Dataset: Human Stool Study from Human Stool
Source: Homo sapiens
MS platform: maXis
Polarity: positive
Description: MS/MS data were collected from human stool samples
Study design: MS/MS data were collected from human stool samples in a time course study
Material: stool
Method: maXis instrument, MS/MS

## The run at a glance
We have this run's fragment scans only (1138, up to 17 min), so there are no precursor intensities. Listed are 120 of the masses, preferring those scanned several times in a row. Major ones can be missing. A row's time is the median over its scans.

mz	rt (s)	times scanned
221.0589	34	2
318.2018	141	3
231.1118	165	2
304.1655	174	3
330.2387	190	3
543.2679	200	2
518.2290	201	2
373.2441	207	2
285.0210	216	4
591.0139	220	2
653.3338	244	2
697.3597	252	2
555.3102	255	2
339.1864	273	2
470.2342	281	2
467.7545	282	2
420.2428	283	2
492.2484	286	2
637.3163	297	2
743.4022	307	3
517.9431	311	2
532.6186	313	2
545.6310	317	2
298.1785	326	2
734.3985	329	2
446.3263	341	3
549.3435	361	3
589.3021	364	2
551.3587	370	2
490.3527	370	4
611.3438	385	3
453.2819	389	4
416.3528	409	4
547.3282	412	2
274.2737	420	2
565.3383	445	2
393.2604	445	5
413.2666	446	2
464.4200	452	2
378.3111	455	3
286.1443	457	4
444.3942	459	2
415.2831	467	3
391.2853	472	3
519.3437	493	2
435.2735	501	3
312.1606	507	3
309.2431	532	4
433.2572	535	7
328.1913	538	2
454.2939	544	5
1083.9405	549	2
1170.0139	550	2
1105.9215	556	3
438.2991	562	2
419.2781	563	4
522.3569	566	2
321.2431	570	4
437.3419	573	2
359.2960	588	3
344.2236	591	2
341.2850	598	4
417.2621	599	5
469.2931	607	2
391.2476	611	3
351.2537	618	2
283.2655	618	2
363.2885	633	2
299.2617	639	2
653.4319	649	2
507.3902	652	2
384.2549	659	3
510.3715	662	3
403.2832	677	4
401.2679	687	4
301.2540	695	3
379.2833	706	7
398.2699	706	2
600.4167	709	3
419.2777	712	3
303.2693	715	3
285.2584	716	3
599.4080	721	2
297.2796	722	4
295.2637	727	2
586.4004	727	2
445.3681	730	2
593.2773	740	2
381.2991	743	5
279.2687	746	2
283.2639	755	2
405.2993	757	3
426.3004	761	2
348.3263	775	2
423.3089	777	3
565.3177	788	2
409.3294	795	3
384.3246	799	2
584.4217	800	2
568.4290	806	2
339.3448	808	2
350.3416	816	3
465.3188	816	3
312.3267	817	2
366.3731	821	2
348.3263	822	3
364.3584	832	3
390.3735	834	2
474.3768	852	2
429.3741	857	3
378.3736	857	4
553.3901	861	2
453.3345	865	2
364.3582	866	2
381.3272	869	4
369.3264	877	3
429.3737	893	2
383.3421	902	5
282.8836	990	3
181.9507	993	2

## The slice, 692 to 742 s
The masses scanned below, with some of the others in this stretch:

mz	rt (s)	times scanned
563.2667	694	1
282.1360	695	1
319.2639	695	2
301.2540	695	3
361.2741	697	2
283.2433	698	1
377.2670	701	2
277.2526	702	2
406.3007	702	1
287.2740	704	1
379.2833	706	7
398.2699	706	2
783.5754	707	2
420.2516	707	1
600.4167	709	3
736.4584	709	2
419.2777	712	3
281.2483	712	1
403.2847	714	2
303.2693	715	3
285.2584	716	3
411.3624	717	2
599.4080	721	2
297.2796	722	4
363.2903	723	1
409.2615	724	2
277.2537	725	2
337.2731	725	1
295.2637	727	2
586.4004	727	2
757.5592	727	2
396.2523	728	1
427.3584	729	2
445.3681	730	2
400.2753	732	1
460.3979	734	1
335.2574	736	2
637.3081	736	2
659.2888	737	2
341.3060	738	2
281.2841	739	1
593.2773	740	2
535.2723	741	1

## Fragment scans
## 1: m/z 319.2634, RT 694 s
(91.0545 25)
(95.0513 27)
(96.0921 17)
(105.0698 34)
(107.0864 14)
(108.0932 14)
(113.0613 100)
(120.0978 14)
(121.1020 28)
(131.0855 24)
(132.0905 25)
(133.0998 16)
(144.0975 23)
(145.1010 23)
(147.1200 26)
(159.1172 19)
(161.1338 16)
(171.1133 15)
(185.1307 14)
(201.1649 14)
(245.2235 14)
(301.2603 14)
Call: Composition C21H35O2+; not identified further.

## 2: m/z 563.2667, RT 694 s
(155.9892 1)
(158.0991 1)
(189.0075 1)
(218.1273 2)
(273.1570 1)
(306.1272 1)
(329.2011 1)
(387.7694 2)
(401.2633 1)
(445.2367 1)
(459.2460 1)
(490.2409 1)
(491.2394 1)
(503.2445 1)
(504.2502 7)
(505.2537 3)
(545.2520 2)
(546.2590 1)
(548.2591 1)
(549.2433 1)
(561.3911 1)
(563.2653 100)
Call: Best ion formula, uncertain: C34H35N4O4+.

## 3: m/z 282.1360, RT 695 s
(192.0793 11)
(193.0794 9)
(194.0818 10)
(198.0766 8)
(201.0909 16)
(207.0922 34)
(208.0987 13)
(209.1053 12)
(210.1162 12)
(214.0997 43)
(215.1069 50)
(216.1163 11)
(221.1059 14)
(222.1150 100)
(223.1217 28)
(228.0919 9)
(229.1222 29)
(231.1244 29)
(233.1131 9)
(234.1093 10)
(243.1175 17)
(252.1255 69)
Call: Neutral losses: CH2O to 252.1255, C2H4O2 to 222.1150. No formula scored well. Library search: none.

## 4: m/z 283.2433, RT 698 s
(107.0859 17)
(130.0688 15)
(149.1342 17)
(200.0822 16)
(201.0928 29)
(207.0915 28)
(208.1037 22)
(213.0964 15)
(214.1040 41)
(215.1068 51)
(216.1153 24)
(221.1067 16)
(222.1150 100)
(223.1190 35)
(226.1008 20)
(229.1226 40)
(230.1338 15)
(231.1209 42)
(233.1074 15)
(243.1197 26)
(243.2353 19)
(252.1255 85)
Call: Best ion formula, uncertain: C21H31+. This ion alone may not settle the call. Much of the strong signal is not assigned to this ion.

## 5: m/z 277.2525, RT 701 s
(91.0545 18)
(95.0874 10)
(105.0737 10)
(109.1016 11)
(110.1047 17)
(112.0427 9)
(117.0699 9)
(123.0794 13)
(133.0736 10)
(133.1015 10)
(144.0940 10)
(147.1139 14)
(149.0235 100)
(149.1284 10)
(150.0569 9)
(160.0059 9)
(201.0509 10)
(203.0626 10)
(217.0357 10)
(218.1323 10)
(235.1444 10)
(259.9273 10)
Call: Best ion formula, uncertain: C19H33O+. Much of the strong signal is not assigned to this ion.

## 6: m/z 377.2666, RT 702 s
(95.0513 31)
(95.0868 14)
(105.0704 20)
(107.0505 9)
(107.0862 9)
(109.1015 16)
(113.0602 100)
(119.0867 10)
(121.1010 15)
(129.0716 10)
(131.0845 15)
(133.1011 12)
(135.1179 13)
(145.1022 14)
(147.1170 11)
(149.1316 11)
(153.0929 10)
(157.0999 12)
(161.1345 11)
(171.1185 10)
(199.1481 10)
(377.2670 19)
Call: Fragments with one fitting formula: 171.1185 C13H15+, 147.1170 C11H15+, 145.1022 C11H13+, 135.1179 C10H15+, 133.1011 C10H13+, 121.1010 C9H13+, 119.0867 C9H11+, 109.1015 C8H13+, 107.0862 C8H11+, 107.0505 C7H7O+, 105.0704 C8H9+, 95.0868 C7H11+. No formula scored well. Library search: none.

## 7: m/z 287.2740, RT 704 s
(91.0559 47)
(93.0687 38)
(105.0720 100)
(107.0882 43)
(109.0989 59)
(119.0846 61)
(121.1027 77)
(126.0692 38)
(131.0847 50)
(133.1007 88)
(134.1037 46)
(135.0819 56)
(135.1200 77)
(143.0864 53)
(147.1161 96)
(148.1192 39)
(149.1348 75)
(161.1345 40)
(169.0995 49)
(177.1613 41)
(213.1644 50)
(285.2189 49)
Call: Fragments with one fitting formula: 121.1027 C9H13+. No formula scored well. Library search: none.

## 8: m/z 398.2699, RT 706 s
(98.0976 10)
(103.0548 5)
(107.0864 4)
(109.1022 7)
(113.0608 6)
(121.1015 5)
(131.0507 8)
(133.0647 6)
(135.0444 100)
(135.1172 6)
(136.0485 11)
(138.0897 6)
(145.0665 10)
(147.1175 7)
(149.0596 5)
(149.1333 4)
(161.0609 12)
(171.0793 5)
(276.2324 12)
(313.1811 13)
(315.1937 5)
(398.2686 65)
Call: [M+H]+ of C25H35NO3; a weak lead is O=C(C=CCCCCCCCCC=Cc1ccc2c(c1)OCO2)N1CCCCC1 or something close to it. Confidence 0.50. Class: Benzodioxoles.
Peak formulas, by exact mass: 98.0976 = C6H12N+ | 103.0548 = C8H7+ | 107.0864 = C8H11+ | 109.1022 = C8H13+ | 113.0608 = C6H9O2+ | 121.1015 = C9H13+ | 131.0507 = C9H7O+ | 133.0647 = C9H9O+ | 135.0444 = C8H7O2+ | 135.1172 = C10H15+ | 145.0665 = C10H9O+ | 147.1175 = C11H15+ | 149.0596 = C9H9O2+ | 149.1333 = C11H17+ | 161.0609 = C10H9O2+ | 276.2324 = C18H30NO+ loss of C7H6O2 | 313.1811 = C20H25O3+ loss of C5H11N | 398.2686 = precursor

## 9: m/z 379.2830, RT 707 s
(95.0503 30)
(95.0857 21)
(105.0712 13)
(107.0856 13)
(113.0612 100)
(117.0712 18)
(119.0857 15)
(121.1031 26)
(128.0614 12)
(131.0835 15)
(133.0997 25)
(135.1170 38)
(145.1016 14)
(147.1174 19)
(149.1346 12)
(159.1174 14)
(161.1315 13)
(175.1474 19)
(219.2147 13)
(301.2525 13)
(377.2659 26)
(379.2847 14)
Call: Best ion formula, uncertain: C23H39O4+. This scan alone may not settle the call. Confidence 0.69.
Candidates for C23H38O4 [M+H]+, with the chance of each: Persenone A, CCCCCC=CCC=CCCCCCC=CC(=O)CC(O)COC(C)=O: 31% | something else: 69%
Peak formulas, by exact mass: 95.0503 = C6H7O+ | 95.0857 = C7H11+ | 105.0712 = C8H9+ | 107.0856 = C8H11+ | 113.0612 = C6H9O2+ | 117.0712 = C9H9+ | 119.0857 = C9H11+ | 135.1170 = C10H15+ | 145.1016 = C11H13+ | 147.1174 = C11H15+ | 159.1174 = C12H15+ | 301.2525 = C21H33O+ loss of C2H6O3 | 379.2847 = precursor

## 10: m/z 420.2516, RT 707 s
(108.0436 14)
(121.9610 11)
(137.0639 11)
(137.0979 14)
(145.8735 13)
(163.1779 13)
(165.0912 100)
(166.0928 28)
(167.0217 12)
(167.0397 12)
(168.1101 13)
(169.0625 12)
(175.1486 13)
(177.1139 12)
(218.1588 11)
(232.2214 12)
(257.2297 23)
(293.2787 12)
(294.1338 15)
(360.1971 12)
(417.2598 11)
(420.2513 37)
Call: Elutes with scan 8, and the two masses fit one molecule, C25H35NO3, as [M+H]+ there and [M+Na]+ here. That would make the ion C25H35NNaO3+.

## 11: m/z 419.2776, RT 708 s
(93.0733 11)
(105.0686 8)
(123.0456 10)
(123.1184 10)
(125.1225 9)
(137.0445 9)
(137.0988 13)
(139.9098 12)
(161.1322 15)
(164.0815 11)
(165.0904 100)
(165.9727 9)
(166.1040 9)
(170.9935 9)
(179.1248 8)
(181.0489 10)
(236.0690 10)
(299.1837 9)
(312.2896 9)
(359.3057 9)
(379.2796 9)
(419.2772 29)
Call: Fragments with one fitting formula: 123.1184 C9H15+, 123.0456 C7H7O2+. No formula scored well. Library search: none.

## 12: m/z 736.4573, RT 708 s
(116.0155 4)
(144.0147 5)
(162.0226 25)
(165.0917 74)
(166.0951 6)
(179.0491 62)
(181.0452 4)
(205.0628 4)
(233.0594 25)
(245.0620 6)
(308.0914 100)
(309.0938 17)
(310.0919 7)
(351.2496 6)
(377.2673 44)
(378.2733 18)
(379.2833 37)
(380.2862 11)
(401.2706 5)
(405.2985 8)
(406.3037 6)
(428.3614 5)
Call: Best ion formula, uncertain: C39H66N3O8S+. Confidence 0.60.
Peak formulas, by exact mass: 162.0226 = C5H8NO3S+ | 165.0917 = C10H13O2+ | 181.0452 = C4H9N2O6+ | 205.0628 = C10H9N2O3+ | 245.0620 = C17H9O2+ | 377.2673 = C18H37N2O6+ | 379.2833 = C18H39N2O6+ | 401.2706 = C25H37O4+ | 405.2985 = C20H41N2O6+

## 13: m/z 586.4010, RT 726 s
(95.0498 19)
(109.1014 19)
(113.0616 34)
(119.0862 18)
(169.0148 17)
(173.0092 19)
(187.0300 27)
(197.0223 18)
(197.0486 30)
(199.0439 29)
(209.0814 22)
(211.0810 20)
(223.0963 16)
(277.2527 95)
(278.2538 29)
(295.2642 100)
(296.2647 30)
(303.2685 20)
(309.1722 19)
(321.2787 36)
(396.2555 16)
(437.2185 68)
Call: Fragments with one fitting formula: 119.0862 C9H11+, 109.1014 C8H13+. No formula scored well. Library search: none.

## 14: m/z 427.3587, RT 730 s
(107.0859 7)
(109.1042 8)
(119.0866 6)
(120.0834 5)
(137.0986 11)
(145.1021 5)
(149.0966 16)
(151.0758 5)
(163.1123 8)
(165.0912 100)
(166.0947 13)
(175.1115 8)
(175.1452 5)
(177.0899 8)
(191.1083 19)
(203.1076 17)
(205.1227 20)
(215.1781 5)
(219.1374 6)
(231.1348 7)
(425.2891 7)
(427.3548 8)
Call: Best ion formula, uncertain: C29H47O2+. Confidence 0.64.
Candidates for C29H46O2 [M+H]+, with the chance of each: CC(C)=CCCC(C)=CCCC(C)CCCC1(C)CCc2c(C)c(O)c(C)c(C)c2O1: 50% | something else: 50%
Peak formulas, by exact mass: 107.0859 = C8H11+ | 119.0866 = C9H11+ | 145.1021 = C11H13+ | 149.0966 = C10H13O+ | 151.0758 = C9H11O2+ | 163.1123 = C11H15O+ | 165.0912 = C10H13O2+ | 175.1115 = C12H15O+ | 191.1083 = C12H15O2+ | 203.1076 = C13H15O2+ | 205.1227 = C13H17O2+ | 427.3548 = precursor

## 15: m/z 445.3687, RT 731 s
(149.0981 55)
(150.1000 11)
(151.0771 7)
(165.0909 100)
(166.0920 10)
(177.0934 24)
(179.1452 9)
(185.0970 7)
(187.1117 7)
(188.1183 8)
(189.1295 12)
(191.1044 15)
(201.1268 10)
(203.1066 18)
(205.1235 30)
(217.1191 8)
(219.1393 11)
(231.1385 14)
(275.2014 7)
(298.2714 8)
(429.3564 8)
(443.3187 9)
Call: Composition C29H49O3+; not identified further. Confidence 0.98. Class: Prenol lipids. This scan alone may not settle the call.
Candidates for C29H48O3 [M+H]+, with the chance of each: Cc1c(C)c2c(c(C)c1O)CC(=O)C(C)(CCCC(C)CCCC(C)CCCC(C)C)O2: 8% | Cc1c(C)c2c(c(C)c1O)CCC(C)(CCCC(C)CCCC(C)CCCC1(C)CO1)O2 (in silico): 6% | Cc1c(C)c2c(c(C)c1O)CCC(C)(CCCC(C)CCCC(C)CCC1OC1(C)C)O2 (in silico): 3% | something else: 83%
Peak formulas, by exact mass: 151.0771 = C9H11O2+ | 165.0909 = C10H13O2+ | 185.0970 = C13H13O+ | 187.1117 = C13H15O+ | 189.1295 = C13H17O+ | 203.1066 = C13H15O2+ | 205.1235 = C13H17O2+ | 219.1393 = C14H19O2+ | 231.1385 = C15H19O2+ | 275.2014 = C18H27O2+ loss of C11H22O

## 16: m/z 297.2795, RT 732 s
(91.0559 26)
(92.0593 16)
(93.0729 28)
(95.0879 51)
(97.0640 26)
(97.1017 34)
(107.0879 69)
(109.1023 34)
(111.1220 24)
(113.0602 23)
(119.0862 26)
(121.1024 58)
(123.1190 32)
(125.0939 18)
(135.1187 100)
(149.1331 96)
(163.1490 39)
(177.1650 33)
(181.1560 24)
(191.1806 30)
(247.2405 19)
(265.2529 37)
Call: Neutral losses: CH4O to 265.2529. Fragments with one fitting formula: 109.1023 C8H13+, 97.1017 C7H13+. No formula scored well. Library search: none.

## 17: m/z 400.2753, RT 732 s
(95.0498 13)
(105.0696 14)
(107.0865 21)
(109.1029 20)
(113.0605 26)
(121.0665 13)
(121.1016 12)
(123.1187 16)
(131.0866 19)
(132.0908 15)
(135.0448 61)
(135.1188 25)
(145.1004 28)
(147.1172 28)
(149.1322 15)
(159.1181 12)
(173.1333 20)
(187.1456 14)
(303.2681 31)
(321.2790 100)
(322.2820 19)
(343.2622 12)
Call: Fragments with one fitting formula: 173.1333 C13H17+, 159.1181 C12H15+, 147.1172 C11H15+, 131.0866 C10H11+, 121.1016 C9H13+, 107.0865 C8H11+. No formula scored well. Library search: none.

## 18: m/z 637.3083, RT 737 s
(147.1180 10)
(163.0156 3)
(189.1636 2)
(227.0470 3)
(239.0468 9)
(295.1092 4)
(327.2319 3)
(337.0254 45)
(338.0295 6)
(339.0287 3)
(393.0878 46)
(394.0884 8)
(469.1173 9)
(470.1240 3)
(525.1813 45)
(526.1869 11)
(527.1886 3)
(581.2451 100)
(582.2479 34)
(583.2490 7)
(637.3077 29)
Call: Best ion formula, uncertain: C33H51O8P2+. Confidence 0.58.
Candidates for C33H50O8P2 [M+H]+, with the chance of each: CC(C)(C)c1ccc(OP2(=O)OCC3(CO2)COP(=O)(Oc2ccc(C(C)(C)C)cc2C(C)(C)C)OC3)c(C(C)(C)C)c1: 47% | something else: 53%
Peak formulas, by exact mass: 147.1180 = C11H15+ | 393.0878 = C15H23O8P2+ | 469.1173 = C21H27O8P2+ loss of C12H24 | 525.1813 = C25H35O8P2+ loss of C8H16 | 581.2451 = C29H43O8P2+ loss of C4H8 | 637.3077 = precursor

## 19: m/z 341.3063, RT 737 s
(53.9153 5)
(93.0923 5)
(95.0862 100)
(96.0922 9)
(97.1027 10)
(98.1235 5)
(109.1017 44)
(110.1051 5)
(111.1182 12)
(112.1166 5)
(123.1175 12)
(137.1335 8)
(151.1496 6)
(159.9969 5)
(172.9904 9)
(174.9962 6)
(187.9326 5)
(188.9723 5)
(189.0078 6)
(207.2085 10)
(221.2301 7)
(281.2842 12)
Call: Ion C21H41O3+, likely [M+H]+ of C21H40O3; structure open. Confidence 0.77.
Peak formulas, by exact mass: 95.0862 = C7H11+ | 97.1027 = C7H13+ | 109.1017 = C8H13+ | 111.1182 = C8H15+ | 123.1175 = C9H15+ | 137.1335 = C10H17+ | 151.1496 = C11H19+ loss of C10H22O3 | 281.2842 = C19H37O+ loss of C2H4O2

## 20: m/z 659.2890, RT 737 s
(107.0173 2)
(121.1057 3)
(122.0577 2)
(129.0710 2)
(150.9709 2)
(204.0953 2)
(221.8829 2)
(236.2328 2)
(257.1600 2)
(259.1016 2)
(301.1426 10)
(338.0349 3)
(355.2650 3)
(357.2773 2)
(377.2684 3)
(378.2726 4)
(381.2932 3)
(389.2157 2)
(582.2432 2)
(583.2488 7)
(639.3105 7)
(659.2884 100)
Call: Fragments with one fitting formula: 129.0710 C10H9+. No formula scored well. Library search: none.

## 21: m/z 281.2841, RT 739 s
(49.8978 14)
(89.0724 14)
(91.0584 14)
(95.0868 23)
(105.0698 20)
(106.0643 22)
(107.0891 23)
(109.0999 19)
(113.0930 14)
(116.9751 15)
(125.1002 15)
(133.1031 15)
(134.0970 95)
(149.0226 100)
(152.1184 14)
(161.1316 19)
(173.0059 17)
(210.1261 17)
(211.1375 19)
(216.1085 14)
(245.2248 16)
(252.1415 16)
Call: Best ion formula, uncertain: C19H37O+. Possibly formed in the source. Much of the strong signal is not assigned to this ion.

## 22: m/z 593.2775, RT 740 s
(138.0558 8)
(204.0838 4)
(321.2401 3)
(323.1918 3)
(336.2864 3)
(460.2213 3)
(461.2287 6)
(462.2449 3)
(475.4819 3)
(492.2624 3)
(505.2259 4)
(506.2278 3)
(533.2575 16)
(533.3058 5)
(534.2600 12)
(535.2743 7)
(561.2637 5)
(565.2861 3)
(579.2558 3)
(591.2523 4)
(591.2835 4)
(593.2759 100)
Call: Best ion formula, uncertain: C35H37N4O5+.

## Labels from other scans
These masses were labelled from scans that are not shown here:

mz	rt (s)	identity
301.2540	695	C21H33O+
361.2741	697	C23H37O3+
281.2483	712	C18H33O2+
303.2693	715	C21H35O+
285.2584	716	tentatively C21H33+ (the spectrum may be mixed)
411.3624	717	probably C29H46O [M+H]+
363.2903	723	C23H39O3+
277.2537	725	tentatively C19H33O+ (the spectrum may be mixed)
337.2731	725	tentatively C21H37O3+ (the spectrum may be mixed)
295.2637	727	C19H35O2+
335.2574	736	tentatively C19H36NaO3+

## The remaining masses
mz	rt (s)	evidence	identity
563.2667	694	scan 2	tentatively C34H35N4O4+
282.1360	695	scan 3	unlabelled
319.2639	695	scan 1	probably C21H35O2+
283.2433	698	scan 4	tentatively C21H31+ (the spectrum may be mixed)
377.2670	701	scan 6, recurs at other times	unlabelled (perhaps background, or a peak's tail)
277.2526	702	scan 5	tentatively C19H33O+ (the spectrum may be mixed)
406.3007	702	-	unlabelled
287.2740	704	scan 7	unlabelled
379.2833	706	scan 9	tentatively C23H39O4+
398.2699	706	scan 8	tentatively O=C(C=CCCCCCCCCC=Cc1ccc2c(c1)OCO2)N1CCCCC1 or an isomer, C25H35NO3 [M+H]+
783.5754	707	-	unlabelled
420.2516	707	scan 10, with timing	probably [M+Na]+ of the molecule that gives 398.2699 (tentatively O=C(C=CCCCCCCCCC=Cc1ccc2c(c1)OCO2)N1CCCCC1 or an isomer)
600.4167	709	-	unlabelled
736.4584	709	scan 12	tentatively C39H66N3O8S+
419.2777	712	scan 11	unlabelled
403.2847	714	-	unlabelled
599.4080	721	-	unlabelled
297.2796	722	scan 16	unlabelled
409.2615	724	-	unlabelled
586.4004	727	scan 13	unlabelled
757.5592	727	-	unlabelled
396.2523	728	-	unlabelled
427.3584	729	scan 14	tentatively C29H47O2+
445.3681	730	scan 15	probably C29H49O3+
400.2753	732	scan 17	unlabelled
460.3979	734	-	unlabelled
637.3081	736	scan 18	tentatively C33H51O8P2+
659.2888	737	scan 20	unlabelled
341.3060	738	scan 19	probably C21H40O3 [M+H]+
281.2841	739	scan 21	tentatively C19H37O+ (the spectrum may be mixed)
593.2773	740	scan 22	tentatively C35H37N4O5+
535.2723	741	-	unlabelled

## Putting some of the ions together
- At 706 s, 2 masses probably come from one molecule, tentatively O=C(C=CCCCCCCCCC=Cc1ccc2c(c1)OCO2)N1CCCCC1 or an isomer (C25H35NO3): 398.2699 [M+H]+ and 420.2516 [M+Na]+.